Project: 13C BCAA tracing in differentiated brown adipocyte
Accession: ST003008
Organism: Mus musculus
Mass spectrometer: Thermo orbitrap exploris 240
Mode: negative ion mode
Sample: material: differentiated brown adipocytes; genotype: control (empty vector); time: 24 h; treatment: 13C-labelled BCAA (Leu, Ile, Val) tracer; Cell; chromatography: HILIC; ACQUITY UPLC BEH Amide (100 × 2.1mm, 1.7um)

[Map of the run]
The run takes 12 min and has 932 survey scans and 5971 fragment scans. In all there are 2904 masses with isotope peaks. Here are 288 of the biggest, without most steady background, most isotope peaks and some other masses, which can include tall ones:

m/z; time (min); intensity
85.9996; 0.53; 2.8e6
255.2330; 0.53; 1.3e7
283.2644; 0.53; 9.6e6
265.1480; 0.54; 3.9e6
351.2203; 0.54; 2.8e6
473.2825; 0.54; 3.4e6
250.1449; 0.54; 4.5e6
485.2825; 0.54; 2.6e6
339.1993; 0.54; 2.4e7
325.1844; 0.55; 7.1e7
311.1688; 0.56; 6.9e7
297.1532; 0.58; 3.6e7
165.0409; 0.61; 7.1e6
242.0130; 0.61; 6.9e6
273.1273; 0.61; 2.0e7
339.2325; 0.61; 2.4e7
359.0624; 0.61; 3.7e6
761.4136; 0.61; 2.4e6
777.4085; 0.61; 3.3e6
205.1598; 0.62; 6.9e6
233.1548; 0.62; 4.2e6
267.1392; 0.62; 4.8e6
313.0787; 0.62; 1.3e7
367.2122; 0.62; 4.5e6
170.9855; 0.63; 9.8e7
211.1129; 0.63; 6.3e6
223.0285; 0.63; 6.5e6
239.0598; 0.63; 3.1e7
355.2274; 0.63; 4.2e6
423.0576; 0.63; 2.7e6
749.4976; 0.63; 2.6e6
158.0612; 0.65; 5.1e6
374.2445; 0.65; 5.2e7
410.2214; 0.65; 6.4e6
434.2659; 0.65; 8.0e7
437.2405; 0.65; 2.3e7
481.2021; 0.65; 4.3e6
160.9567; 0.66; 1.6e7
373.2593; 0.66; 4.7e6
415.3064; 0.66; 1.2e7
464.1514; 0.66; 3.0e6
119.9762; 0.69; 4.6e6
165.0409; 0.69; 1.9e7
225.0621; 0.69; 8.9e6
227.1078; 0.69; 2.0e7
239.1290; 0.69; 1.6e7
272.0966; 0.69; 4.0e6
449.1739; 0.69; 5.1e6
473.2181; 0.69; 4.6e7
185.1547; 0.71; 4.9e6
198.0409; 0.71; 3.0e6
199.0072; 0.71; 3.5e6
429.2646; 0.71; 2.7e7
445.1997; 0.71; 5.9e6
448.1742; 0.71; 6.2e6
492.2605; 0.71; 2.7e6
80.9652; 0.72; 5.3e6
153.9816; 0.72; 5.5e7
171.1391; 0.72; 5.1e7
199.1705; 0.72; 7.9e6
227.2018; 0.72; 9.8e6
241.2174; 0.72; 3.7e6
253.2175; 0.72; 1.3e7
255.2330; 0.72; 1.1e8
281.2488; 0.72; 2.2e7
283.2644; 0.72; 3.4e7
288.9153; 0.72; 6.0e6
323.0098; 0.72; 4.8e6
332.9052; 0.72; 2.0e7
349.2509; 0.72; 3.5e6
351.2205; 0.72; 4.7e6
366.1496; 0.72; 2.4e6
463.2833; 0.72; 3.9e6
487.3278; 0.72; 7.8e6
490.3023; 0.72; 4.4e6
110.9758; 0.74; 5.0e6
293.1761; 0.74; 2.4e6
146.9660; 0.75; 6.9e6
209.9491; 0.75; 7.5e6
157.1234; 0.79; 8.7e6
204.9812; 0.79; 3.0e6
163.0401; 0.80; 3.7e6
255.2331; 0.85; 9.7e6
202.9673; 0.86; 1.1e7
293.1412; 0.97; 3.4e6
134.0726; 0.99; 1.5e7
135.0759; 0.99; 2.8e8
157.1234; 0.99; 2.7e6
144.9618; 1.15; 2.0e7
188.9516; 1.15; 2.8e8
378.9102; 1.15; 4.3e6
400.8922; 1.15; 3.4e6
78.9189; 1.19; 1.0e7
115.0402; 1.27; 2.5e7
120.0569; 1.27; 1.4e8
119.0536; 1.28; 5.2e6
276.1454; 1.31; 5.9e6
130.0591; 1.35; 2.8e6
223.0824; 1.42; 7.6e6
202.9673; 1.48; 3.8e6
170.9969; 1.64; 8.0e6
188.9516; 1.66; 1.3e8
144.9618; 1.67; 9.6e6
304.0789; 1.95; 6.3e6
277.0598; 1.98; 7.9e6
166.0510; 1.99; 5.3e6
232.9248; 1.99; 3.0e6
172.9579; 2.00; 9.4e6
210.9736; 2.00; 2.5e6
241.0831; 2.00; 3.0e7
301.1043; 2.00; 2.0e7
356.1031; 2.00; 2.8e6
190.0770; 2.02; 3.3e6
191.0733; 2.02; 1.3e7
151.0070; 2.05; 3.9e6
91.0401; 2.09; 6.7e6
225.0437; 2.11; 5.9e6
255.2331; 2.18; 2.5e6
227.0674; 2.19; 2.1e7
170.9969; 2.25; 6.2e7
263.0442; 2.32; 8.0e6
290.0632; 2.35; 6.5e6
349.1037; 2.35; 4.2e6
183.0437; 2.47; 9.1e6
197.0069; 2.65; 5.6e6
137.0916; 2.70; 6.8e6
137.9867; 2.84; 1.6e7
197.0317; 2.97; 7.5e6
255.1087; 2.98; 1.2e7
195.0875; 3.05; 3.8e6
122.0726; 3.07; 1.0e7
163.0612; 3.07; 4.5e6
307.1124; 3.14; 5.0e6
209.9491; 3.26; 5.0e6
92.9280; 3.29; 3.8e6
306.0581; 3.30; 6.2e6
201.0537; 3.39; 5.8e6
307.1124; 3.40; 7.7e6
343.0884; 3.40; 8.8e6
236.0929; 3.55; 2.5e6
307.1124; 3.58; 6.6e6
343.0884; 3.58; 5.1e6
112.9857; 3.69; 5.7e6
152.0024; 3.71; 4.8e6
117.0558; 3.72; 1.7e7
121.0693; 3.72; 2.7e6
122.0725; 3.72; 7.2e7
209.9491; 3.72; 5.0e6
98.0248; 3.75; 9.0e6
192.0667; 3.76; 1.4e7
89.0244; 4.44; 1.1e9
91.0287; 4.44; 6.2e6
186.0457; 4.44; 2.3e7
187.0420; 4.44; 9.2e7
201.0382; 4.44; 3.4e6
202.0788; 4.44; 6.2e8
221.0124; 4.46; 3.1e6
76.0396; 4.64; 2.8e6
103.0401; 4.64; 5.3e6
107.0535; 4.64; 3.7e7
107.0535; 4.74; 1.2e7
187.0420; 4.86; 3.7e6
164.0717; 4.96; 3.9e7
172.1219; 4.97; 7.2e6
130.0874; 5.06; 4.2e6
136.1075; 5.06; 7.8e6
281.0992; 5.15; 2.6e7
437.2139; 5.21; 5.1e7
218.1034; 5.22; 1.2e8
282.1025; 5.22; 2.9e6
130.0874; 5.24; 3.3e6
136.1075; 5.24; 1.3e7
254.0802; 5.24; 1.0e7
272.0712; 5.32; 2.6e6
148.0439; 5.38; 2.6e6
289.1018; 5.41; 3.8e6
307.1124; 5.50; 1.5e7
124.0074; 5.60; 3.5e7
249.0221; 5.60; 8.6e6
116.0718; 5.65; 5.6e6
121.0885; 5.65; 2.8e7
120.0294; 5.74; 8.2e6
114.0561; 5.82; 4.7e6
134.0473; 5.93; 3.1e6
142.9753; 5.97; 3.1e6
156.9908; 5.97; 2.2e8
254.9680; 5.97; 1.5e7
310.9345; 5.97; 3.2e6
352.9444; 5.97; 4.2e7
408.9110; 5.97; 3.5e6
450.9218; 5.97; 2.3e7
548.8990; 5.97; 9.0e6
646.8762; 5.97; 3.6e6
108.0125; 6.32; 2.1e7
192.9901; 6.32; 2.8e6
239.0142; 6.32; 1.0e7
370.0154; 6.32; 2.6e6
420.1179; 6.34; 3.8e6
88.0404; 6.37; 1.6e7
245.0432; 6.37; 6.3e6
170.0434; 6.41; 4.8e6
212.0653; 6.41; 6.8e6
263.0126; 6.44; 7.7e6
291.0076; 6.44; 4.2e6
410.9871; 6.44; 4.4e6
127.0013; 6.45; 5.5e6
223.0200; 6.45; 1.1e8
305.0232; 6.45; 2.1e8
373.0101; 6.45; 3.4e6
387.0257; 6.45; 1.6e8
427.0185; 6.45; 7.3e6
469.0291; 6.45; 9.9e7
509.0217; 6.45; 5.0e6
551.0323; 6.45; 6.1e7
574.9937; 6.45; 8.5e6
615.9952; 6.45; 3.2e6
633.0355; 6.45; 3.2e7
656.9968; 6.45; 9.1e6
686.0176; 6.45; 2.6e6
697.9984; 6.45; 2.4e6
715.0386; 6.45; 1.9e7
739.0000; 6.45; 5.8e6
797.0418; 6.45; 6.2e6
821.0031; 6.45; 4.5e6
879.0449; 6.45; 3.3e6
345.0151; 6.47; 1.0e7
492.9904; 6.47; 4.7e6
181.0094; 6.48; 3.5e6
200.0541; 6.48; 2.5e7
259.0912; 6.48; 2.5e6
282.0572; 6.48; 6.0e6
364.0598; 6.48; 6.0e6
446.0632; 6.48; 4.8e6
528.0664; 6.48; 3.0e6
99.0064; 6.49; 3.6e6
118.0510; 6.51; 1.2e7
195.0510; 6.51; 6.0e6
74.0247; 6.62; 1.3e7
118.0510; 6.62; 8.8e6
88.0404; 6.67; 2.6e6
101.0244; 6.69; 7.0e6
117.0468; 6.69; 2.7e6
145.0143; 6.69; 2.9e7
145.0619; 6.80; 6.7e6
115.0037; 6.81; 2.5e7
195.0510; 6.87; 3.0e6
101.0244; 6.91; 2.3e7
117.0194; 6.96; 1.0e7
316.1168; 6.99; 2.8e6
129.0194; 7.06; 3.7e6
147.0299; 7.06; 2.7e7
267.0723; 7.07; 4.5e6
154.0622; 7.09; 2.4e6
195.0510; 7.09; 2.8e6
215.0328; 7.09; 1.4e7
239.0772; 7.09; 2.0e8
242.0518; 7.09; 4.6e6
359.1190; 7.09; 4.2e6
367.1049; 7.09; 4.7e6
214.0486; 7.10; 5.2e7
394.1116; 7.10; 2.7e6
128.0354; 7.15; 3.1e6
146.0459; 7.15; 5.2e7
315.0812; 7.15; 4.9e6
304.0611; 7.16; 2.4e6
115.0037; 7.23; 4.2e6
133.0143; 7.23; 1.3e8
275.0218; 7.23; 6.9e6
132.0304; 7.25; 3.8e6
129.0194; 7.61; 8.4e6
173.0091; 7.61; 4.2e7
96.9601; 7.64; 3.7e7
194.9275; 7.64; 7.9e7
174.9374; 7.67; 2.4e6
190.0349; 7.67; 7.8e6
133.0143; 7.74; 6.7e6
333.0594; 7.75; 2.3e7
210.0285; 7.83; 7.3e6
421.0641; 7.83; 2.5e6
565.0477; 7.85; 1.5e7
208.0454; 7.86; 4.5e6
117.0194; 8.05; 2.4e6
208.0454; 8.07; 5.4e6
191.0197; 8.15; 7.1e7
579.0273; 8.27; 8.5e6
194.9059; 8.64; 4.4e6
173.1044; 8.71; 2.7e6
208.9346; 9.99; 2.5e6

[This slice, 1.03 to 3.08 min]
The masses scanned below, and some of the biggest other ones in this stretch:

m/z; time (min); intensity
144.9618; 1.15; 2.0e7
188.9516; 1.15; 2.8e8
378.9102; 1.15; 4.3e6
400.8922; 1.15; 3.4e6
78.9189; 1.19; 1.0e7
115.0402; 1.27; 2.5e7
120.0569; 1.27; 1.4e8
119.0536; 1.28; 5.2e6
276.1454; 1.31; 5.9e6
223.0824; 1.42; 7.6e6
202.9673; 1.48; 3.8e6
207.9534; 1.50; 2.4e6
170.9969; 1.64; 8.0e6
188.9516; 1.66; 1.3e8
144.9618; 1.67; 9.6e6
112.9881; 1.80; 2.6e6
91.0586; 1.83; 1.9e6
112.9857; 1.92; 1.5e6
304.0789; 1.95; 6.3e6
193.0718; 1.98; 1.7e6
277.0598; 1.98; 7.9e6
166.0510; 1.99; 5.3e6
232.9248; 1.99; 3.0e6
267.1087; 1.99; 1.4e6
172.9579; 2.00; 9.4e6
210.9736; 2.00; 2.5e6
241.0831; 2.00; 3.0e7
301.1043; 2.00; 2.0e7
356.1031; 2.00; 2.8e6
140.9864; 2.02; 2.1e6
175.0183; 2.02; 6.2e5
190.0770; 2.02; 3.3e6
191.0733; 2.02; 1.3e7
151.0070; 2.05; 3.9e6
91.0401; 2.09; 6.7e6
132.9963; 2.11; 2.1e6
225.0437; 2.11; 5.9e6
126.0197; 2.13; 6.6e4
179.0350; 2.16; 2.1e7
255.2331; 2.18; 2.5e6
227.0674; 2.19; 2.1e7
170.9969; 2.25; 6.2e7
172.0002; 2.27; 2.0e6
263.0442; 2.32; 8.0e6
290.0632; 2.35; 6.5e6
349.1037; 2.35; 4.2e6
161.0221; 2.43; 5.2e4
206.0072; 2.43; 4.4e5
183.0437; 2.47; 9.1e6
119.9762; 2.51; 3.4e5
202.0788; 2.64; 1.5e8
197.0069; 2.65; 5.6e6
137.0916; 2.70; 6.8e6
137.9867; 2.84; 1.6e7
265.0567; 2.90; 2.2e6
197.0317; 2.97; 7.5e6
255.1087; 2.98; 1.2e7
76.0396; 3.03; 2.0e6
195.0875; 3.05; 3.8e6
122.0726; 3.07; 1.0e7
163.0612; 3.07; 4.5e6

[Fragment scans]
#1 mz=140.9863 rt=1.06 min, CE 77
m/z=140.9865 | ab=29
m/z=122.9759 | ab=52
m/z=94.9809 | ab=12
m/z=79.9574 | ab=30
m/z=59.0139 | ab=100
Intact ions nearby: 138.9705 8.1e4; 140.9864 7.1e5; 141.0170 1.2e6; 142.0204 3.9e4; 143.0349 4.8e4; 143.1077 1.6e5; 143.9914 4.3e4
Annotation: Ion formula C2H5O5S-; adduct and structure open. Confidence 1.00. Class: Organic sulfonic acids and derivatives.
Annotated peaks:
- 59.0139 C2H3O2- loss of H2O3S
- 94.9809 CH3O3S- loss of CH2O2
- 122.9759 C2H3O4S- loss of H2O
- 140.9865 precursor

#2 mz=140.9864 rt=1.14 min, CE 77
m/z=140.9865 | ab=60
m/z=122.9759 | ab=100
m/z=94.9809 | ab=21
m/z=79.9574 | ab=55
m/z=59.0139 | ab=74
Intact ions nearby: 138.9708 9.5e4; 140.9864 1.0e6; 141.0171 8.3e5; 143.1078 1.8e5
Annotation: Ion formula C2H5O5S-; adduct and structure open. Confidence 1.00. Class: Organic sulfonic acids and derivatives.
Annotated peaks:
- 59.0139 C2H3O2- loss of H2O3S
- 94.9809 CH3O3S- loss of CH2O2
- 122.9759 C2H3O4S- loss of H2O
- 140.9865 precursor

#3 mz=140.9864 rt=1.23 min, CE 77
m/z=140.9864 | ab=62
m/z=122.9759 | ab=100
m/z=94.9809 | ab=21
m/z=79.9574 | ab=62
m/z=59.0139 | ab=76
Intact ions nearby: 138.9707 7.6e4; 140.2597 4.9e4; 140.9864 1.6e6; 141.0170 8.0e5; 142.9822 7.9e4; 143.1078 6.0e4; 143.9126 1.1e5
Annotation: Ion formula C2H5O5S-; adduct and structure open. Confidence 1.00. Class: Organic sulfonic acids and derivatives.
Annotated peaks:
- 59.0139 C2H3O2- loss of H2O3S
- 94.9809 CH3O3S- loss of CH2O2
- 122.9759 C2H3O4S- loss of H2O
- 140.9864 precursor

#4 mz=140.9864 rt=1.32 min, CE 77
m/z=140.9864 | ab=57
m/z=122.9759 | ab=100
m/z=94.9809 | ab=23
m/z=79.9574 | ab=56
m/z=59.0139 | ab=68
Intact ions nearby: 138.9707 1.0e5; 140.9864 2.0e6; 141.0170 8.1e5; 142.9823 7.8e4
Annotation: Ion formula C2H5O5S-; adduct and structure open. Confidence 1.00. Class: Organic sulfonic acids and derivatives.
Annotated peaks:
- 59.0139 C2H3O2- loss of H2O3S
- 94.9809 CH3O3S- loss of CH2O2
- 122.9759 C2H3O4S- loss of H2O
- 140.9864 precursor

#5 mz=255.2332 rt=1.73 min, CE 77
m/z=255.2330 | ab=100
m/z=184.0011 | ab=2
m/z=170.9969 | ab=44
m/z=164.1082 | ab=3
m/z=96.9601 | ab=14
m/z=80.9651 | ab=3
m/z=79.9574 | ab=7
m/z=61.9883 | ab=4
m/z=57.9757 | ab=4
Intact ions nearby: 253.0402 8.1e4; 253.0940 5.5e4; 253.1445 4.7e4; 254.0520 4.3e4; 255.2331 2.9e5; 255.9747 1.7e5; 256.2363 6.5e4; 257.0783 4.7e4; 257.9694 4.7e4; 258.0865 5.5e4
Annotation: Best ion formula, uncertain: C16H31O2-.

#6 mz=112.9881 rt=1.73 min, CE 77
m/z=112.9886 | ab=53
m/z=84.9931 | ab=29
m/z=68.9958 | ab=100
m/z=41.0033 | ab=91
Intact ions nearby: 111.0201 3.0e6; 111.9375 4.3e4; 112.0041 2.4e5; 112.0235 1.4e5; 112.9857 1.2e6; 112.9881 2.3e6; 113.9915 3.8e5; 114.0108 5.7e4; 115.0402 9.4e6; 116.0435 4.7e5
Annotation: Mass differences fit CO to 84.9931. Low-mass fragments fit 41.0033 C2HO-.

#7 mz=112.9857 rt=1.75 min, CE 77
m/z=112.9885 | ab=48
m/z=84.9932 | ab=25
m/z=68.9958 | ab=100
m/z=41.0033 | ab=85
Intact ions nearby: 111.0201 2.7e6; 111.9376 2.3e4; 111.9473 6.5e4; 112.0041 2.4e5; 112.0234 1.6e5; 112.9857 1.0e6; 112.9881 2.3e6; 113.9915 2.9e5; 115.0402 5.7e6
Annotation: Mass differences fit CO2 to 68.9958. Low-mass fragments fit 41.0033 C2HO-.

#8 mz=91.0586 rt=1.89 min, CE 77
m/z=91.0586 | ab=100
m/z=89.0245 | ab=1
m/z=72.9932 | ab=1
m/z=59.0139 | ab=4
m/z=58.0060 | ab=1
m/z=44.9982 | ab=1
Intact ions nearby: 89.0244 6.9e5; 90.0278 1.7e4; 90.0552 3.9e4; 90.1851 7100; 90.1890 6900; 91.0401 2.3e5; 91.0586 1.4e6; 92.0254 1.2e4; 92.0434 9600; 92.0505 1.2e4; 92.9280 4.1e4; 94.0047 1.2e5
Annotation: No annotation.

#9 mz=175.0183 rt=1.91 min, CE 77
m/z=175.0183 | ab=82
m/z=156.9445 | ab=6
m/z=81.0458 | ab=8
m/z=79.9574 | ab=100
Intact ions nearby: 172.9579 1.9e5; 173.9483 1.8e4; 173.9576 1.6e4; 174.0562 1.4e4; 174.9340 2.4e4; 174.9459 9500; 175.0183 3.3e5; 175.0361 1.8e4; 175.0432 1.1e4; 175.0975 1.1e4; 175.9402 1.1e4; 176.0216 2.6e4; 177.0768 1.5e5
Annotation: Ion C5H7N2O3S-, likely [M-H]- of C5H8N2O3S; structure open. Confidence 0.99.
Annotated peaks:
- 81.0458 C4H5N2- loss of CH2O3S
- 175.0183 precursor
Chance of each structure for C5H8N2O3S [M-H]-:
- Cc1nccn1CS(=O)(=O)O (in silico) (0.14)
- Cn1ccnc1CS(=O)(=O)O (in silico) (0.03)
- other (0.83)

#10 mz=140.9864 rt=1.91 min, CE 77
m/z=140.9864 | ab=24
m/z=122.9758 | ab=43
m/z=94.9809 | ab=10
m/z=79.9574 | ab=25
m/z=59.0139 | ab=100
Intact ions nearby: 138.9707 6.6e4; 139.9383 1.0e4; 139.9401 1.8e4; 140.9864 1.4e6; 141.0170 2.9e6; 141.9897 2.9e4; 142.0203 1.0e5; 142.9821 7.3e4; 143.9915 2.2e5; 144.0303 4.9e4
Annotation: Ion formula C2H5O5S-; adduct and structure open. Confidence 1.00.
Annotated peaks:
- 59.0139 C2H3O2- loss of H2O3S
- 94.9809 CH3O3S- loss of CH2O2
- 122.9758 C2H3O4S- loss of H2O
- 140.9864 precursor

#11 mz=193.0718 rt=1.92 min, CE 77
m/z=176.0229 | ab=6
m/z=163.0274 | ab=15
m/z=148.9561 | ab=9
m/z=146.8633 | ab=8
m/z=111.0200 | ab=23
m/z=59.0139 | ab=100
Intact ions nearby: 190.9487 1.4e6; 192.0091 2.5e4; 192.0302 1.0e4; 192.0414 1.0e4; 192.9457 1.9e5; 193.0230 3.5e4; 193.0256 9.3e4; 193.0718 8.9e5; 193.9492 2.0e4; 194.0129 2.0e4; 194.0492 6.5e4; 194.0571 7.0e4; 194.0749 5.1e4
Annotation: Ion formula C7H13O6-; adduct and structure open. Confidence 0.99.
Annotated peaks:
- 59.0139 C2H3O2- loss of C5H10O4

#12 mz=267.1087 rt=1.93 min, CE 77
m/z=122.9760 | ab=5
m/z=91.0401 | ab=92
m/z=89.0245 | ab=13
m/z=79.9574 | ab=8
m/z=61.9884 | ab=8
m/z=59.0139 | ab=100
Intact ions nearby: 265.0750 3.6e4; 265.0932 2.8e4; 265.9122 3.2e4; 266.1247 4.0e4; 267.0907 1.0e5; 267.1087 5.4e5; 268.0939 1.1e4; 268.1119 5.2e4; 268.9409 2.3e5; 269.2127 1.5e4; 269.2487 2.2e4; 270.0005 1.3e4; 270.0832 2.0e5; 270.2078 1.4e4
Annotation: Best ion formula, uncertain: C10H19O8-. Confidence 0.67.
Annotated peaks:
- 59.0139 C2H3O2-
- 89.0245 C3H5O3- loss of C7H14O5
- 91.0401 C3H7O3- loss of C7H12O5

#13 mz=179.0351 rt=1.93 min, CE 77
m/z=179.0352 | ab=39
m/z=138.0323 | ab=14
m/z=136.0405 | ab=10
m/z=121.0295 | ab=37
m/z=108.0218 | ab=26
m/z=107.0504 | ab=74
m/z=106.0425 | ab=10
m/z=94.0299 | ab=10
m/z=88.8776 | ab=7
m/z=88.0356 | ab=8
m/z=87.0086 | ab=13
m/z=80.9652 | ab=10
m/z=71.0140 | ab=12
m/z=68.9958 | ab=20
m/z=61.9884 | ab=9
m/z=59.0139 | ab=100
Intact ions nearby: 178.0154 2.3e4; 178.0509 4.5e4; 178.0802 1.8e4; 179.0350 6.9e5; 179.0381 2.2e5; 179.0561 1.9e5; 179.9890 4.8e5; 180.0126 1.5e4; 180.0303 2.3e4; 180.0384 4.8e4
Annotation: Ion C9H7O4-, likely [M-H]- of C9H8O4; structure open. Confidence 0.97.
Annotated peaks:
- 59.0139 C2H3O2- loss of C7H4O2
- 71.0140 C3H3O2- loss of C6H4O2
- 87.0086 C3H3O3- loss of C6H4O
- 106.0425 C7H6O-•
- 107.0504 C7H7O- loss of C2O3
- 108.0218 C6H4O2-•
- 121.0295 C7H5O2- loss of C2H2O2
- 138.0323 C7H6O3-•
- 179.0352 precursor
Chance of each structure for C9H8O4 [M-H]-:
- 4-Hydroxyphenylpyruvate, O=C(O)C(=O)Cc1ccc(O)cc1 (0.16)
- 2-(2-formyloxyphenyl)acetic acid, O=COc1ccccc1CC(=O)O (0.04)
- 3-(3-hydroxyphenyl)-2-oxopropanoic acid, O=C(O)C(=O)Cc1cccc(O)c1 (0.03)
- other (0.77)

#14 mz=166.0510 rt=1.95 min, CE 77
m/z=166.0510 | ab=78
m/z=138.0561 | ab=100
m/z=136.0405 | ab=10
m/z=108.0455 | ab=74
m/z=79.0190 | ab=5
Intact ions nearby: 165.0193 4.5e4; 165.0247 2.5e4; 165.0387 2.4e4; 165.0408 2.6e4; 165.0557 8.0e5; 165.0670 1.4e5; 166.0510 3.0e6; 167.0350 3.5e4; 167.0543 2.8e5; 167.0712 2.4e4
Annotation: [M-H]-, C8H9NO3, Cc1ncc(CO)c(C=O)c1O, Pyridoxal [level 2]. Belongs to Organoheterocyclic compounds > Pyridines and derivatives.
Annotated peaks:
- 79.0190 C5H3O- loss of C3H5NO2
- 108.0455 C6H6NO- loss of C2H2O2
- 136.0405 C7H6NO2- loss of CH2O
- 138.0561 C7H8NO2- loss of CO
- 166.0510 precursor

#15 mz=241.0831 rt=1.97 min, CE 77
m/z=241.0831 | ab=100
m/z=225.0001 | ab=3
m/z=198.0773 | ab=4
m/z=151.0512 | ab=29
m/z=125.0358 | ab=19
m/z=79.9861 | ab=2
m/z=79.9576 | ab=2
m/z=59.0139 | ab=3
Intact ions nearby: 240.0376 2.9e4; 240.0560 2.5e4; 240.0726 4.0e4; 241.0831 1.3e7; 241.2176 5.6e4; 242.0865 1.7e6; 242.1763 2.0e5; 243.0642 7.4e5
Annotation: Ion formula C10H13N2O5-; adduct and structure open. Confidence 1.00. Class: Pyrimidine nucleosides.
Annotated peaks:
- 59.0139 C2H3O2- loss of C8H10N2O3
- 125.0358 C5H5N2O2- loss of C5H8O3
- 151.0512 C7H7N2O2- loss of C3H6O3
- 198.0773 C9H12NO4- loss of HNCO
- 241.0831 precursor

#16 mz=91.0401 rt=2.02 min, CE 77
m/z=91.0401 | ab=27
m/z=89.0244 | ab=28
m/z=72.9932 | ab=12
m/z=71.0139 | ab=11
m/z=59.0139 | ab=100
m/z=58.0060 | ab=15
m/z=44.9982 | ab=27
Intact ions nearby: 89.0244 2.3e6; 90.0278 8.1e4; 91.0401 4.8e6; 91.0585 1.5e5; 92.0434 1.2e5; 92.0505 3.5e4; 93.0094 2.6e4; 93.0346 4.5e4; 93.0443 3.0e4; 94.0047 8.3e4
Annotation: Ion formula C3H7O3-; adduct and structure open. Confidence 1.00. Class: Organooxygen compounds.
Annotated peaks:
- 44.9982 CHO2- loss of C2H6O
- 59.0139 C2H3O2- loss of CH4O
- 91.0401 precursor

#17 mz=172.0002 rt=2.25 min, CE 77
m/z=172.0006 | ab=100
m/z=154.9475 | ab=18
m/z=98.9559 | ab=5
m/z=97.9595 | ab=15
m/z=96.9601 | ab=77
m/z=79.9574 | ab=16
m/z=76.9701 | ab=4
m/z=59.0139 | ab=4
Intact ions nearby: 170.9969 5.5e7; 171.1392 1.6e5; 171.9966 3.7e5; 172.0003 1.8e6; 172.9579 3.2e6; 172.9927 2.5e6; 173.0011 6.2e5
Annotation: Ion formula C3H7O6S-; adduct and structure open. Confidence 0.98. Class: Organic sulfuric acids and derivatives. The selected precursor is its M+1 isotope peak.

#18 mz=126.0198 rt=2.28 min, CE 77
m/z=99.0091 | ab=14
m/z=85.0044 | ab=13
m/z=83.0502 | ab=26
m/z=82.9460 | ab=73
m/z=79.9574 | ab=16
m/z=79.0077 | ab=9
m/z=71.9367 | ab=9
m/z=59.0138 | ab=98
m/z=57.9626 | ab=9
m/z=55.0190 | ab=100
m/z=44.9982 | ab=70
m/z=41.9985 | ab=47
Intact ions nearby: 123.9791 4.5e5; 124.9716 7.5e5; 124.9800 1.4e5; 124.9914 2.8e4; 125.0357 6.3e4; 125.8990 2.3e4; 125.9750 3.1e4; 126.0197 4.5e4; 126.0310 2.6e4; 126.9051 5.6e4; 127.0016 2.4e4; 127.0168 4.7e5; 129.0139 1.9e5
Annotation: Ion C5H4NO3-, likely [M-H]- of C5H5NO3; structure open. Confidence 0.89. The spectrum may be mixed.
Annotated peaks:
- 41.9985 CNO- loss of C4H4O2
- 44.9982 CHO2- loss of C4H3NO
- 55.0190 C3H3O- loss of C2HNO2
- 59.0138 C2H3O2- loss of C3HNO
- 99.0091 C4H3O3- loss of HCN

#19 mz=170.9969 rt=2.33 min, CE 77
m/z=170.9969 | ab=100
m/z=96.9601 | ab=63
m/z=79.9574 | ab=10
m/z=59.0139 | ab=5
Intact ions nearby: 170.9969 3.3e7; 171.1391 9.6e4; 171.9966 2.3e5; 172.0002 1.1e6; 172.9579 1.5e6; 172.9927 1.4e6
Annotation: Ion formula C3H7O6S-; adduct and structure open. Confidence 1.00.
Annotated peaks:
- 59.0139 C2H3O2- loss of CH4O4S
- 96.9601 HO4S- loss of C3H6O2
- 170.9969 precursor

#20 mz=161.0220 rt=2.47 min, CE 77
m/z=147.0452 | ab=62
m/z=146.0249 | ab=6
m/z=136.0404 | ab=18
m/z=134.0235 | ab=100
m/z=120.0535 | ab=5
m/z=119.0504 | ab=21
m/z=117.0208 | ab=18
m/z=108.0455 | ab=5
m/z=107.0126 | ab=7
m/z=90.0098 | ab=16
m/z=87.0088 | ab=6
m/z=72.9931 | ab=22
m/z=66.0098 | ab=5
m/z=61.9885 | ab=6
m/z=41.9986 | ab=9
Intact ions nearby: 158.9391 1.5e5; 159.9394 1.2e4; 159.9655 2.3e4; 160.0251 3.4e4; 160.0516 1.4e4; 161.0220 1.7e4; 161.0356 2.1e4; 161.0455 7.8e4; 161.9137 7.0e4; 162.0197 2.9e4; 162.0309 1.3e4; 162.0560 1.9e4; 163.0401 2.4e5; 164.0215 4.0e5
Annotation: Low-mass fragments fit 87.0088 C3H3O3-, 72.9931 C2HO3-. The spectrum may be mixed.

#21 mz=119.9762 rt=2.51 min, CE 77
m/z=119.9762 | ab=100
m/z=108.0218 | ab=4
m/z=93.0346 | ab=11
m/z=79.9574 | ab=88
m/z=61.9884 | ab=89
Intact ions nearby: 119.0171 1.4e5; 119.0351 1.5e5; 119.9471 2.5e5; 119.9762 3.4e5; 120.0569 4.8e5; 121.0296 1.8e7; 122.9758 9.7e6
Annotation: Ion formula C2H2NO3S-; adduct and structure open. Confidence 0.99.

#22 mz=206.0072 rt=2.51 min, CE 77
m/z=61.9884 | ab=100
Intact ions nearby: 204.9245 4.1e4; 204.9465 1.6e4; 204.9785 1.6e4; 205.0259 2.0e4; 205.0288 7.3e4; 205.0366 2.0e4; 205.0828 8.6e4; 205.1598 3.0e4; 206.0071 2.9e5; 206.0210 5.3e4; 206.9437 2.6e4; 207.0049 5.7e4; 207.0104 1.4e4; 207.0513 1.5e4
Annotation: Candidate ion formulas, none certain: C7H3F3NO3- 0.24.

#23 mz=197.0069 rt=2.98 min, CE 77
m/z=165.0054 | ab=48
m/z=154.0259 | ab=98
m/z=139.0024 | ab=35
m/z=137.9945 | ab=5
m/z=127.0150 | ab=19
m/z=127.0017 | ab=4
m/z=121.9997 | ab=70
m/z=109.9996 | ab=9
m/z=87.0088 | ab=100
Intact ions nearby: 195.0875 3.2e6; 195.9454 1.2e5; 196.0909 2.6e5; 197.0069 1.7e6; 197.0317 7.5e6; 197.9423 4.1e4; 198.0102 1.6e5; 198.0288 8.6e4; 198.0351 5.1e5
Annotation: Best ion formula, uncertain: C6H6NaO6-. This ion alone may not settle the call. The spectrum may be mixed.

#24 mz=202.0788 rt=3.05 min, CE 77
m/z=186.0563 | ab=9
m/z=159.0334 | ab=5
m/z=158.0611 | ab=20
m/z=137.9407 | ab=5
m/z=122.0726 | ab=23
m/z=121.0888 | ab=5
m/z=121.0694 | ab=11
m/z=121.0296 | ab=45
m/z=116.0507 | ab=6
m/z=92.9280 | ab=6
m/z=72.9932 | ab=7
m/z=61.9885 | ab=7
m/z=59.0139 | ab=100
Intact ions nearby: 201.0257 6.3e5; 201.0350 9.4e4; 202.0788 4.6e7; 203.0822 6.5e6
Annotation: Low-mass fragments fit 122.0726 C6H8N3-.

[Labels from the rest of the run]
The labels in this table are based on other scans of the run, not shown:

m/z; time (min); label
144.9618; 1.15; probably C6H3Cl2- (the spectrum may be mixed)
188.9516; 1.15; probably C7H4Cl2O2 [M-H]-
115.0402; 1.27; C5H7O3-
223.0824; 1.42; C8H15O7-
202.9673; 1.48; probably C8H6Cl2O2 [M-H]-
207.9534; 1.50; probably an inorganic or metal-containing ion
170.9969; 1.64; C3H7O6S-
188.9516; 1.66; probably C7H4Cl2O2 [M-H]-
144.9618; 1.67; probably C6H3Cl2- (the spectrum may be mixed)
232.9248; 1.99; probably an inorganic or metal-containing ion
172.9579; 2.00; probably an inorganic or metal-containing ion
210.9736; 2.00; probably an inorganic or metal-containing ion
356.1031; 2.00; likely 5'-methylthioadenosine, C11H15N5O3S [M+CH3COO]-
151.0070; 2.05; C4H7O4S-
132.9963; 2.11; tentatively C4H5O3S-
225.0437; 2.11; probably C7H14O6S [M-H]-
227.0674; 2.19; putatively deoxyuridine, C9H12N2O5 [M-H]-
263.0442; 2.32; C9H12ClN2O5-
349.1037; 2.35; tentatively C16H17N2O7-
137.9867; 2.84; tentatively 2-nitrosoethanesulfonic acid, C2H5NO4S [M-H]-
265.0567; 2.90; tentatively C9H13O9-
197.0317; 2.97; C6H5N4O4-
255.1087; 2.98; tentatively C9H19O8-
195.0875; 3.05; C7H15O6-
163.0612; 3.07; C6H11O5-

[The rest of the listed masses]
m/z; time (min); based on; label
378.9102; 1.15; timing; probably [2M-H]- of the molecule that gives 188.9516 (C7H4Cl2O2)
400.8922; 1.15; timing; probably [2M+Na-2H]- of the molecule that gives 188.9516 (C7H4Cl2O2)
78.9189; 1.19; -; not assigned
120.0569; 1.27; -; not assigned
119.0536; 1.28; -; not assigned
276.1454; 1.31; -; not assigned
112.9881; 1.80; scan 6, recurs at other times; not assigned (perhaps background, or a peak's tail)
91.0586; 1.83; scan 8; not assigned
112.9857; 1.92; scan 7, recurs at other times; not assigned (perhaps background, or a peak's tail)
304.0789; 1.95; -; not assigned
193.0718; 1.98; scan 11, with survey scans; probably an isotope peak of 191.0733, and not the ion that its scan alone suggests
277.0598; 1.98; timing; probably [M+Cl]- of the molecule that gives 241.0831 (C10H14N2O5)
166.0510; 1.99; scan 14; putatively Pyridoxal, C8H9NO3 [M-H]-
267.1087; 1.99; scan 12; tentatively C10H19O8-
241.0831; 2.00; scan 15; C10H13N2O5-, which with 301.1043 and 277.0598 fits [M-H]- of C10H14N2O5
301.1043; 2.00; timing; probably [M+CH3COO]- of the molecule that gives 241.0831 (C10H14N2O5)
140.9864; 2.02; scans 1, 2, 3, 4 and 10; C2H5O5S-
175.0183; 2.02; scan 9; probably C5H8N2O3S [M-H]-
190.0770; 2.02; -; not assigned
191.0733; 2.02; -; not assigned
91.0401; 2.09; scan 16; C3H7O3-
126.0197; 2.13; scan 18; probably C5H5NO3 [M-H]- (the spectrum may be mixed)
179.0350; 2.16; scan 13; probably C9H8O4 [M-H]-
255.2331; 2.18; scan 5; tentatively C16H31O2-
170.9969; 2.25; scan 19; C3H7O6S-
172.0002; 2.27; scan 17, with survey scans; probably an isotope peak of 170.9969
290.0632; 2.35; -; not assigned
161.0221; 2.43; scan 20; not assigned
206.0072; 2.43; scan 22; not assigned
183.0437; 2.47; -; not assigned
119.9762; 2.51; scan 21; C2H2NO3S-
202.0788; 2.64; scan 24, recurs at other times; not assigned (perhaps background, or a peak's tail)
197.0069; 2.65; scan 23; tentatively C6H6NaO6- (the spectrum may be mixed)
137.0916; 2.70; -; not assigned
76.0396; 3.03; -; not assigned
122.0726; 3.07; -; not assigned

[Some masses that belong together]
- At 1.15 min, 3 masses probably come from one molecule, C7H4Cl2O2: 188.9516 [M-H]-, 378.9102 [2M-H]- and 400.8922 [2M+Na-2H]-.
- At 2.00 min, 3 masses probably come from one molecule, C10H14N2O5: 241.0831 [M-H]-, 301.1043 [M+CH3COO]- and 277.0598 [M+Cl]-.